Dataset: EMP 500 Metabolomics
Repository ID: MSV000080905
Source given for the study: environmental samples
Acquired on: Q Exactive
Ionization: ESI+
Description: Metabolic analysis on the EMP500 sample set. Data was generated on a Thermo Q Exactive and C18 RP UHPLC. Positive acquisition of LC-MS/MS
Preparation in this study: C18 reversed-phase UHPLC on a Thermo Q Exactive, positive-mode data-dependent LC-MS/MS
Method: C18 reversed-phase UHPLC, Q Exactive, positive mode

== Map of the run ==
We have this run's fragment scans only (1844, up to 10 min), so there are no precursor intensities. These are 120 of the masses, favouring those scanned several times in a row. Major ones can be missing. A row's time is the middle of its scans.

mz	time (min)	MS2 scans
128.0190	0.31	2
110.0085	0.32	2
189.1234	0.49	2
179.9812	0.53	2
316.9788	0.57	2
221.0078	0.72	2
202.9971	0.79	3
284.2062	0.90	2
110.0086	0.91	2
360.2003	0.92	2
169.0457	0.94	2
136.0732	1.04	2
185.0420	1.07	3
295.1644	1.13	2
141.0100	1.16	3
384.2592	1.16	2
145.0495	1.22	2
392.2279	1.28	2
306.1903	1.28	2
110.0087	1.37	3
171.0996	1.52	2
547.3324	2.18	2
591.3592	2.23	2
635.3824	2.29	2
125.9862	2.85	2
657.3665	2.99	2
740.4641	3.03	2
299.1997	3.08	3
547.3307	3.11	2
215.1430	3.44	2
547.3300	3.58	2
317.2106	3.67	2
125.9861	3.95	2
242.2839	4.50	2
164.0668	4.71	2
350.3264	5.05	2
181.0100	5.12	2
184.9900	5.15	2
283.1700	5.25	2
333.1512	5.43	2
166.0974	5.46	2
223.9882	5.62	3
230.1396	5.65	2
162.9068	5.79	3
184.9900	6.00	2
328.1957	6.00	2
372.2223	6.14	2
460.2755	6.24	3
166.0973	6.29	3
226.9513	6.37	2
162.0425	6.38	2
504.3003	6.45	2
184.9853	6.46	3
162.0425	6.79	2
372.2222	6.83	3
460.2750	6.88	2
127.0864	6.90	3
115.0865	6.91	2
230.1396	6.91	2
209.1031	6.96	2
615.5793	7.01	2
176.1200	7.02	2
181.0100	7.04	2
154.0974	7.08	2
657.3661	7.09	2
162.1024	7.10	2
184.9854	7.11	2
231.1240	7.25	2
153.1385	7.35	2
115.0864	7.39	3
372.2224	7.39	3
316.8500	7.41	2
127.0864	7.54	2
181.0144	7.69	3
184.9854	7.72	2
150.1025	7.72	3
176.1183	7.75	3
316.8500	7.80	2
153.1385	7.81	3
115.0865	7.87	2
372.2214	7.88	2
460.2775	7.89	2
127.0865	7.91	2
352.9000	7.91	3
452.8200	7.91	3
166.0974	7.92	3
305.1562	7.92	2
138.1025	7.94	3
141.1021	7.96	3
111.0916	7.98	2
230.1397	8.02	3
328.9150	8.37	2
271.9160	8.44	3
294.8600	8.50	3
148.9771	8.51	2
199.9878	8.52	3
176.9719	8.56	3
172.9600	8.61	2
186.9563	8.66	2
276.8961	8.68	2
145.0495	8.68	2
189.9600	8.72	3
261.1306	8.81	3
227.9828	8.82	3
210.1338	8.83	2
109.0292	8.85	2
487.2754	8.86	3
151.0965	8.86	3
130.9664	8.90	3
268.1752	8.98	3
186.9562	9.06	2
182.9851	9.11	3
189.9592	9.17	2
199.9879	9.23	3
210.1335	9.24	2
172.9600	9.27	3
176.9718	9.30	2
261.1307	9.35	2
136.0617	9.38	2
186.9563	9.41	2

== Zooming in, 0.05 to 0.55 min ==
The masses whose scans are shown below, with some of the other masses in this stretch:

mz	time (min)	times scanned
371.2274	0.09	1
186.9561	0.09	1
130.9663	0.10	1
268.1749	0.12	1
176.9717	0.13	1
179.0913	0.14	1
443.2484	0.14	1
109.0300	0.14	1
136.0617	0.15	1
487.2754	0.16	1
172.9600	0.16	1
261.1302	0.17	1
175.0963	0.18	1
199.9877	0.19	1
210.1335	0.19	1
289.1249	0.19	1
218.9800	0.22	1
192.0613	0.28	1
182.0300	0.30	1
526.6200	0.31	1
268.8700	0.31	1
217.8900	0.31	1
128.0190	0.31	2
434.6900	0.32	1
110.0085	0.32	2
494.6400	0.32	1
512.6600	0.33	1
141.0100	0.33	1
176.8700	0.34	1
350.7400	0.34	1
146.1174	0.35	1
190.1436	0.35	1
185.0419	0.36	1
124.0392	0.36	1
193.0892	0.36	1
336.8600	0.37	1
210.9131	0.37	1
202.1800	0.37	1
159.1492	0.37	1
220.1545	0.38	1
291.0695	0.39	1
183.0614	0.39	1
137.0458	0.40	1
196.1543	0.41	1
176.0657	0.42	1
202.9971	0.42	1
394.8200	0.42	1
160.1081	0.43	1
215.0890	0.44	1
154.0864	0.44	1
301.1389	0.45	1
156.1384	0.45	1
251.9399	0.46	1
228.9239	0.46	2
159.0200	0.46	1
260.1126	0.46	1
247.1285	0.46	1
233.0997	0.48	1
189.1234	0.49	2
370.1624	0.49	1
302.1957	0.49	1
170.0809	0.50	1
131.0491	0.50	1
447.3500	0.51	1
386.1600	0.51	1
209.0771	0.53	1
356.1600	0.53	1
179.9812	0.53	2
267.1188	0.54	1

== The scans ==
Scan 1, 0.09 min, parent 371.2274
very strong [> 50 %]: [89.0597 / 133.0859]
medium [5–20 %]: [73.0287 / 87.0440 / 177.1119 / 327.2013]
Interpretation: The ion is C16H35O9+. Estimated probability 0.99.
Fragment ions:
- 73.0287 C3H5O2+
- 87.0440 C4H7O2+
- 89.0597 C4H9O2+
- 177.1119 C8H17O4+
- 327.2013 C14H31O8+ (loss of C2H4O)

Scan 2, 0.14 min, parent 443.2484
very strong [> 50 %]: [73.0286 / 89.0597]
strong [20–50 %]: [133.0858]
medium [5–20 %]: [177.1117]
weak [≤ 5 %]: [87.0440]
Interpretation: Likely formula C19H38O11 ([M+H]+, ion C19H39O11+). Estimated probability 0.76.
Fragment ions:
- 73.0286 C3H5O2+
- 89.0597 C4H9O2+
- 177.1117 C8H17O4+
Ranked candidates for C19H38O11 [M+H]+:
- O=COCCOCCOCCOCCOCCOCCOCCOCCOCCO (in silico) 0.17
- O=C(O)CCOCCOCCOCCOCCOCCOCCOCCOCCO 0.05
- other 0.78

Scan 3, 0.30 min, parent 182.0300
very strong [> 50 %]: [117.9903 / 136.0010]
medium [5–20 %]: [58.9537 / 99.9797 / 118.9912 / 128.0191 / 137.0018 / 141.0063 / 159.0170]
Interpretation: Tentative formulas, best first: C5H12NO2S2+ 0.22.

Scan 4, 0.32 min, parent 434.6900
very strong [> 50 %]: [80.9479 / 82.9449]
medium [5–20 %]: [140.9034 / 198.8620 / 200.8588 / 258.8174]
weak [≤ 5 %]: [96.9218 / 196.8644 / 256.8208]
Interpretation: Reads as inorganic or metal-containing ion. Estimated probability 0.80.

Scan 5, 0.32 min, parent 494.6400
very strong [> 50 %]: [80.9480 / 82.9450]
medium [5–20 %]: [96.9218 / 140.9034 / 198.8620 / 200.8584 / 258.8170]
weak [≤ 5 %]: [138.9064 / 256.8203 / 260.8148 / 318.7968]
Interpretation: Reads as inorganic or metal-containing ion. Estimated probability 0.65.

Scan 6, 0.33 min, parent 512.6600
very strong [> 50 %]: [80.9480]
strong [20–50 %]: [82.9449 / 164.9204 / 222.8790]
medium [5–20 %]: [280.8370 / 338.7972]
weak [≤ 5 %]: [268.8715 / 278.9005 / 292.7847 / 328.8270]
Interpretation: Reads as inorganic or metal-containing ion. Estimated probability 0.65.

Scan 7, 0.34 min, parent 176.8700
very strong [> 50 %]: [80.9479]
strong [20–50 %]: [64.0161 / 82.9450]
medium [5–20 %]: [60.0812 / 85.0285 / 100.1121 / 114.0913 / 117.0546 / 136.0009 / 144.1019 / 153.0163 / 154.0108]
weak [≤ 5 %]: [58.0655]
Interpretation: Reads as inorganic or metal-containing ion. This scan alone may not settle the call. Estimated probability 0.78.

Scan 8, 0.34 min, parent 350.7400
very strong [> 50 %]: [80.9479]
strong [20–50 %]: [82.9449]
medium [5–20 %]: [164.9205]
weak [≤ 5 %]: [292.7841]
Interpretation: Reads as inorganic or metal-containing ion. Estimated probability 0.80.

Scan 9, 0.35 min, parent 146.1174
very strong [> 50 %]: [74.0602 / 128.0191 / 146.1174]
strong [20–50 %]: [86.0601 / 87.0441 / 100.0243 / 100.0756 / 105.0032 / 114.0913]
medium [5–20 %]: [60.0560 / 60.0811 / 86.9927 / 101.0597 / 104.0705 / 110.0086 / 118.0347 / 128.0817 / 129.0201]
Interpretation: The ion is C7H16NO2+. Estimated probability 0.99.
Fragment ions:
- 60.0811 C3H10N+ (loss of C4H6O2)
- 74.0602 C3H8NO+ (loss of C4H8O)
- 86.0601 C4H8NO+ (loss of C3H8O)
- 87.0441 C4H7O2+ (loss of C3H9N)
- 100.0756 C5H10NO+ (loss of C2H6O)
- 101.0597 C5H9O2+ (loss of C2H7N)
- 104.0705 C4H10NO2+ (loss of C3H6)
- 114.0913 C6H12NO+ (loss of CH4O)
- 146.1174 C7H16NO2+ precursor

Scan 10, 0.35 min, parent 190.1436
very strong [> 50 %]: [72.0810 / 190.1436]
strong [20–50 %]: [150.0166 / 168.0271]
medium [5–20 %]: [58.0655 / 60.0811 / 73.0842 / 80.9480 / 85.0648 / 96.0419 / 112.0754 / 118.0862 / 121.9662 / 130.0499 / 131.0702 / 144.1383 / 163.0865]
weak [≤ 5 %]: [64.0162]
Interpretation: Likely formula C9H19NO3 ([M+H]+, ion C9H20NO3+).

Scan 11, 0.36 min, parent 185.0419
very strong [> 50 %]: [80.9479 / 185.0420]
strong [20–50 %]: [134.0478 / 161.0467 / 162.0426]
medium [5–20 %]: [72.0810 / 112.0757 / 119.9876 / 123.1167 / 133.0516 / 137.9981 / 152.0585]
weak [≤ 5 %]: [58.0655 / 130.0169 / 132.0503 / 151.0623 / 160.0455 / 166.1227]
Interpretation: Best ion formula, uncertain: C12H9S+.

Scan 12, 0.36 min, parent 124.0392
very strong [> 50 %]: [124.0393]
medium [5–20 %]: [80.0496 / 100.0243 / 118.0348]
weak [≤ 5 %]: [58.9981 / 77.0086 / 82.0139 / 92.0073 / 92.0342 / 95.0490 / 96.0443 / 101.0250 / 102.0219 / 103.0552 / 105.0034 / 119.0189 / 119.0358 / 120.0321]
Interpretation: The ion is C6H6NO2+.

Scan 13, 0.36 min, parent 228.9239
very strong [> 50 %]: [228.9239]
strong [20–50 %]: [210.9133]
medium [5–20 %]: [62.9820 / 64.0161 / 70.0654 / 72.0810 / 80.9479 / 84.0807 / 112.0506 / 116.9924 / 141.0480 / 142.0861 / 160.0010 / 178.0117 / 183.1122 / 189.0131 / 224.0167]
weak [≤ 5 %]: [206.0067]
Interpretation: Precursor loses H2O to 210.9133.

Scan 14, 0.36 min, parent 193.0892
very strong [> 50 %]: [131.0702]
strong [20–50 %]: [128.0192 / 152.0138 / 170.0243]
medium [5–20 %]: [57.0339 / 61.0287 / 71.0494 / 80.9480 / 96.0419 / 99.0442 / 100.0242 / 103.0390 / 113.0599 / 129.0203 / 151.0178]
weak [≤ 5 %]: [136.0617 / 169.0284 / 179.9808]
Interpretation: Likely formula C8H17O3S ([M]+, ion C8H17O3S+). This scan alone may not settle the call. Estimated probability 0.76.
Fragment ions:
- 57.0339 C3H5O+
- 61.0287 C2H5O2+
- 71.0494 C4H7O+
- 99.0442 C5H7O2+
- 103.0390 C4H7O3+ (loss of C4H10S)
- 113.0599 C6H9O2+
- 131.0702 C6H11O3+ (loss of C2H6S)

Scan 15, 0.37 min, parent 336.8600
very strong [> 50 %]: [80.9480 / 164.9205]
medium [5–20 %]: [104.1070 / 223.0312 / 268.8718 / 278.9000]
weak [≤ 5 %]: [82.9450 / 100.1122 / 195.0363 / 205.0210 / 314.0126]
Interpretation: Reads as inorganic or metal-containing ion. Estimated probability 0.80.

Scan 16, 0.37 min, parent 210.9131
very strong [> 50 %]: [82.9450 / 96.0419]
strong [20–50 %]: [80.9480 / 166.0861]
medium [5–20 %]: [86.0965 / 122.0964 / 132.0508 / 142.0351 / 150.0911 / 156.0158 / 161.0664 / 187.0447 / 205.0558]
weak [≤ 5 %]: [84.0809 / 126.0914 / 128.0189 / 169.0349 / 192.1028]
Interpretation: No confident match or formula.

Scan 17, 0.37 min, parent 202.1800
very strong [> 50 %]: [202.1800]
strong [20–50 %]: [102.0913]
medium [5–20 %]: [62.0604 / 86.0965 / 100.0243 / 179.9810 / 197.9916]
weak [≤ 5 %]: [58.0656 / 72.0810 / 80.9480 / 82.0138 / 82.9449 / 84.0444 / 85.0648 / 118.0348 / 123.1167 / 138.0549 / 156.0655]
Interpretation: Tentatively 4-Hydroxy-1-(2-hydroxyethyl)-2,2,6,6-tetramethylpiperidine, CC1(C)CC(O)CC(C)(C)N1CCO (C11H23NO2, [M+H]+). This scan alone may not settle the call. Estimated probability 0.56.
Fragment ions:
- 62.0604 C2H8NO+
- 72.0810 C4H10N+
- 84.0444 C4H6NO+
- 85.0648 C5H9O+
- 86.0965 C5H12N+
- 102.0913 C5H12NO+
- 123.1167 C9H15+
- 202.1800 C11H24NO2+ precursor
Ranked candidates for C11H23NO2 [M+H]+:
- 4-Hydroxy-1-(2-hydroxyethyl)-2,2,6,6-tetramethylpiperidine, CC1(C)CC(O)CC(C)(C)N1CCO 0.56
- other 0.44

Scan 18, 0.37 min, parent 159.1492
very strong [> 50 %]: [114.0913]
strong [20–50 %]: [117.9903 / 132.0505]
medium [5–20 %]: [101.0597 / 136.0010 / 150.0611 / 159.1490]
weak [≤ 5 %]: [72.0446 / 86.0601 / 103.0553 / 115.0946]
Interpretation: Likely formula C8H18N2O ([M+H]+, ion C8H19N2O+). Estimated probability 0.89.
Fragment ions:
- 72.0446 C3H6NO+ (loss of C5H13N)
- 86.0601 C4H8NO+ (loss of C4H11N)
- 114.0913 C6H12NO+ (loss of C2H7N)
- 159.1490 C8H19N2O+ precursor

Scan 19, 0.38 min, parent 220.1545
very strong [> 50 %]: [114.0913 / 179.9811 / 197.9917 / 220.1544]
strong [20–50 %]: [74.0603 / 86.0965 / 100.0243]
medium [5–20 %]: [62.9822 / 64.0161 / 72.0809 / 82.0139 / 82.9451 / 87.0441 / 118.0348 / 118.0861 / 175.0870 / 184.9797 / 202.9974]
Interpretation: Best ion formula, uncertain: C10H22NO4+. This scan alone may not settle the call. Much of the strong signal is not assigned to this ion.

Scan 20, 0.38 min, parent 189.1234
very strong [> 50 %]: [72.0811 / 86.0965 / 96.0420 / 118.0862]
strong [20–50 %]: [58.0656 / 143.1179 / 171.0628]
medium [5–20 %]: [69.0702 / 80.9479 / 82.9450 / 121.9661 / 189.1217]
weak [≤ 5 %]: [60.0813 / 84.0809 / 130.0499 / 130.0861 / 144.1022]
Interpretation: Likely formula C8H16N2O3 ([M+H]+, ion C8H17N2O3+). Estimated probability 0.96. Likely class: Carboxylic acids and derivatives.
Fragment ions:
- 58.0656 C3H8N+
- 69.0702 C5H9+
- 72.0811 C4H10N+
- 86.0965 C5H12N+
- 118.0862 C5H12NO2+ (loss of C3H5NO)
- 130.0499 C5H8NO3+ (loss of C3H9N)
- 143.1179 C7H15N2O+ (loss of CH2O2)
- 189.1217 C8H17N2O3+ precursor
Ranked candidates for C8H16N2O3 [M+H]+:
- Ala-Val, CC(N)C(=O)NC(C(=O)O)C(C)C 0.19
- other 0.81

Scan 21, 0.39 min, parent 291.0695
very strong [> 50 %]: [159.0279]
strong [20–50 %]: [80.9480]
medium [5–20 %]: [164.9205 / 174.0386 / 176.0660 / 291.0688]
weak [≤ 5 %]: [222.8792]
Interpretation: Tentatively Inosine, O=c1nc[nH]c2c1ncn2C1OC(CO)C(O)C1O (C10H12N4O5, [M+Na]+). Estimated probability 0.68.
Fragment ions:
- 159.0279 C5H4N4NaO+
- 176.0660 C5H10N3O4+
- 291.0688 C10H12N4NaO5+ precursor
Ranked candidates for C10H12N4O5 [M+Na]+:
- Inosine, O=c1nc[nH]c2c1ncn2C1OC(CO)C(O)C1O 0.68
- Allopurinol riboside, OCC1OC(n2ncc3c(O)ncnc32)C(O)C1O 0.06
- other 0.26

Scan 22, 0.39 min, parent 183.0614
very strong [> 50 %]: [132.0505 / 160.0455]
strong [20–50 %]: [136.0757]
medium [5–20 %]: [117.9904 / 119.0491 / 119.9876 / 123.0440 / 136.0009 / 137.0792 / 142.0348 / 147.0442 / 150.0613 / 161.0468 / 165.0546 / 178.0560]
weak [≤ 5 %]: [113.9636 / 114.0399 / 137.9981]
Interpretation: Not annotated.

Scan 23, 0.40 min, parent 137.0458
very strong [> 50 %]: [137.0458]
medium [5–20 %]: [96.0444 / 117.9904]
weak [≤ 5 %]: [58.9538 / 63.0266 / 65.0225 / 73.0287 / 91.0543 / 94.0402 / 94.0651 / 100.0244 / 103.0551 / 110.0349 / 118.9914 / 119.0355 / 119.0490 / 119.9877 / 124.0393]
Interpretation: Likely formula C5H4N4O ([M+H]+, ion C5H5N4O+).

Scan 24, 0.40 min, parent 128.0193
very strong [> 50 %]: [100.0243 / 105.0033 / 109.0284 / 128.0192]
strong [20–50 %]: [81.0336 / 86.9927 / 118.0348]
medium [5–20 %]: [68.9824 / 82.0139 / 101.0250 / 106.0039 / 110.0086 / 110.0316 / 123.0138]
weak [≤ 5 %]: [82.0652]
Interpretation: Reads as magnesium adduct ion (MgC3H6NO3+). Estimated probability 0.73.

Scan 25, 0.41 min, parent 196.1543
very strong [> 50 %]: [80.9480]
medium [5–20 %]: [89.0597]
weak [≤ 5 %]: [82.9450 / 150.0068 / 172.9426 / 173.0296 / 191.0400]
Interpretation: The ion is C8H22NO4+. This scan alone may not settle the call. Much of the strong signal is not assigned to this ion.

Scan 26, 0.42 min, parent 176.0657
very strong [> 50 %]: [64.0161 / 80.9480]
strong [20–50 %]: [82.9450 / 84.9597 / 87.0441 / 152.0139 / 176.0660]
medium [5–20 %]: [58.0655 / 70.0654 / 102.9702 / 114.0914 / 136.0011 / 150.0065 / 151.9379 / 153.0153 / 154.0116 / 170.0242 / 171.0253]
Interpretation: Best ion formula, uncertain: C5H10N3O4+. Possibly formed in the source. Much of the strong signal is not assigned to this ion.

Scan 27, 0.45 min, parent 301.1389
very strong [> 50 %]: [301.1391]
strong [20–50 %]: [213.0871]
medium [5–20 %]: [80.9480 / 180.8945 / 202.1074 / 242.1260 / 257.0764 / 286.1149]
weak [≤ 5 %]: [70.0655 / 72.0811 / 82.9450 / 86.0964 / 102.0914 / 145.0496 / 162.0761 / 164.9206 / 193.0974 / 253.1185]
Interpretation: Likely formula C13H20N2O6 ([M+H]+, ion C13H21N2O6+). Estimated probability 0.88. Likely class: Carboxylic acids and derivatives.
Fragment ions:
- 70.0655 C4H8N+
- 72.0811 C4H10N+
- 86.0964 C5H12N+
- 102.0914 C5H12NO+
- 145.0496 C6H9O4+
- 162.0761 C6H12NO4+
- 193.0974 C10H13N2O2+
- 202.1074 C9H16NO4+ (loss of C4H5NO2)
- 213.0871 C9H13N2O4+ (loss of C4H8O2)
- 242.1260 C11H18N2O4+•
- 253.1185 C12H17N2O4+ (loss of CH4O2)
- 257.0764 C10H13N2O6+ (loss of C3H8)
- 286.1149 C12H18N2O6+•
- 301.1391 C13H21N2O6+ precursor
Ranked candidates for C13H20N2O6 [M+H]+:
- COC1=C(NC=CCO)CC(O)(CO)CC1=NCC(=O)O (in silico) 0.08
- CC=CNC1=C(OC)C(=NCC(=O)O)C(O)C(O)(CO)C1 (in silico) 0.03
- other 0.89

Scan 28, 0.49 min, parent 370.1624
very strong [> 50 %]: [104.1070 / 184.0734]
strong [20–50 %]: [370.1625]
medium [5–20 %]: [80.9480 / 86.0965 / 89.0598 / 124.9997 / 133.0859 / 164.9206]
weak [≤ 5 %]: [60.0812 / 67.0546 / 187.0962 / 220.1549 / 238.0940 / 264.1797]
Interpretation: A weak lead: LPC 6:1;O, C14H28NO8P, [M+H]+. Estimated probability 0.84.
Fragment ions:
- 60.0812 C3H10N+
- 86.0965 C5H12N+
- 89.0598 C4H9O2+
- 104.1070 C5H14NO+
- 124.9997 C2H6O4P+
- 184.0734 C5H15NO4P+
- 187.0962 C9H15O4+
- 370.1625 C14H29NO8P+ precursor

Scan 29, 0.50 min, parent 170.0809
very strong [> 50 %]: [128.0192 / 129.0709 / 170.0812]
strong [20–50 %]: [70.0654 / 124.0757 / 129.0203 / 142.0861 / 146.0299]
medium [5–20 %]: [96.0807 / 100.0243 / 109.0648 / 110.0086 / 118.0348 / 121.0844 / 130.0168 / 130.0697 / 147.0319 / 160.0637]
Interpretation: Likely formula C8H11NO3 ([M+H]+, ion C8H12NO3+). Much of the strong signal is not assigned to this ion.

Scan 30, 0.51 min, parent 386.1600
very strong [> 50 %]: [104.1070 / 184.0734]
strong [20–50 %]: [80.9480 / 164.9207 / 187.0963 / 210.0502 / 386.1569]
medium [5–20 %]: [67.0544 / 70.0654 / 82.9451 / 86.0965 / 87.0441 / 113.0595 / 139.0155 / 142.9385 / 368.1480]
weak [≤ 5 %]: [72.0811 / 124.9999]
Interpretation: By mass alone: 113.0595 C6H9O2+, 104.1070 C5H14NO+, 87.0441 C4H7O2+, 86.0965 C5H12N+, 70.0654 C4H8N+, 67.0544 C5H7+. Commonly read as 104.1070 (choline), though other structures fit.

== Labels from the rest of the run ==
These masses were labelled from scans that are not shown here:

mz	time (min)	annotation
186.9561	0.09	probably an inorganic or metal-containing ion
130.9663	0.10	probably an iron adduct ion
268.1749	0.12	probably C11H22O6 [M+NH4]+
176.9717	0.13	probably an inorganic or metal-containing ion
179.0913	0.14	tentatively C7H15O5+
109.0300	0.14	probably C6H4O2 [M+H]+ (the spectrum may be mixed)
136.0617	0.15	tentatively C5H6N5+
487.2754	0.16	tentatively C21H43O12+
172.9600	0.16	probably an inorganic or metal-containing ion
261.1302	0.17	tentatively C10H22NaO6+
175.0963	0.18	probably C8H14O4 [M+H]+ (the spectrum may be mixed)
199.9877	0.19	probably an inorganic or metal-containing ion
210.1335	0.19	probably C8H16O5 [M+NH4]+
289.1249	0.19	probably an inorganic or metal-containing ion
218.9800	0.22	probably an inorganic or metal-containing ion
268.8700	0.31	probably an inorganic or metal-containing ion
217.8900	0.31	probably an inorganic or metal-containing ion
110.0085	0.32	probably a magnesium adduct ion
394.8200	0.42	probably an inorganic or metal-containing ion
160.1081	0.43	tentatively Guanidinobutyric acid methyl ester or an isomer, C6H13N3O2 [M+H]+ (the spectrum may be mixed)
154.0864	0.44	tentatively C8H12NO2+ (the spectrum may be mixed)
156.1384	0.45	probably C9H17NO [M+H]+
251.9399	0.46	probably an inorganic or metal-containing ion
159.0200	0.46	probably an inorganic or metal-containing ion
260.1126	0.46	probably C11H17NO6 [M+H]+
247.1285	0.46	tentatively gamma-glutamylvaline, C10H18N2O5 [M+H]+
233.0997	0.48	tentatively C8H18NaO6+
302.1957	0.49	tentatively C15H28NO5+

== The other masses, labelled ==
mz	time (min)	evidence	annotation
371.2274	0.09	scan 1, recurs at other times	C16H35O9+ (perhaps background, or a peak's tail)
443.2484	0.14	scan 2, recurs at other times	probably C19H38O11 [M+H]+ (perhaps background, or a peak's tail)
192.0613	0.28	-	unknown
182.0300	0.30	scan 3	unknown
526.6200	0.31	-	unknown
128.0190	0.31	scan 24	probably a magnesium adduct ion
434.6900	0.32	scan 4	probably an inorganic or metal-containing ion
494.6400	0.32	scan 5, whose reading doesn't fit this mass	unknown
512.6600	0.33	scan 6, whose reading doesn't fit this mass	unknown
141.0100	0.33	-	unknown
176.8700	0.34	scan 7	probably an inorganic or metal-containing ion
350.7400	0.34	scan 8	probably an inorganic or metal-containing ion
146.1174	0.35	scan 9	C7H16NO2+
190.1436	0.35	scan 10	probably C9H19NO3 [M+H]+
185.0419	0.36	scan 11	tentatively C12H9S+
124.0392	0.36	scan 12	probably C6H6NO2+
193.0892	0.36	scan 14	probably C8H17O3S [M]+
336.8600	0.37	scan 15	probably an inorganic or metal-containing ion
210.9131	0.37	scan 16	unknown
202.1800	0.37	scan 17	tentatively 4-Hydroxy-1-(2-hydroxyethyl)-2,2,6,6-tetramethylpiperidine, C11H23NO2 [M+H]+, usually a lab contaminant
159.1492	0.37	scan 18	probably C8H18N2O [M+H]+
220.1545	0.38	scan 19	tentatively C10H22NO4+ (the spectrum may be mixed)
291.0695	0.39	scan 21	tentatively Inosine, C10H12N4O5 [M+Na]+
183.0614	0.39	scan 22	unknown
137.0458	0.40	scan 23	probably C5H4N4O [M+H]+
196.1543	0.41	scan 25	probably C8H22NO4+ (the spectrum may be mixed)
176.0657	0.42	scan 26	tentatively C5H10N3O4+ (the spectrum may be mixed)
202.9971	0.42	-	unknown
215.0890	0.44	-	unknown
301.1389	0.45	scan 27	probably C13H20N2O6 [M+H]+
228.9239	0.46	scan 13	unknown
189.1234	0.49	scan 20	probably C8H16N2O3 [M+H]+
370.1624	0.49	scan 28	tentatively LPC 6:1;O, C14H28NO8P [M+H]+
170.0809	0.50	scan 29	probably C8H11NO3 [M+H]+ (the spectrum may be mixed)
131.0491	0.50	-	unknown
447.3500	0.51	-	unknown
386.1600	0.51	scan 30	unknown
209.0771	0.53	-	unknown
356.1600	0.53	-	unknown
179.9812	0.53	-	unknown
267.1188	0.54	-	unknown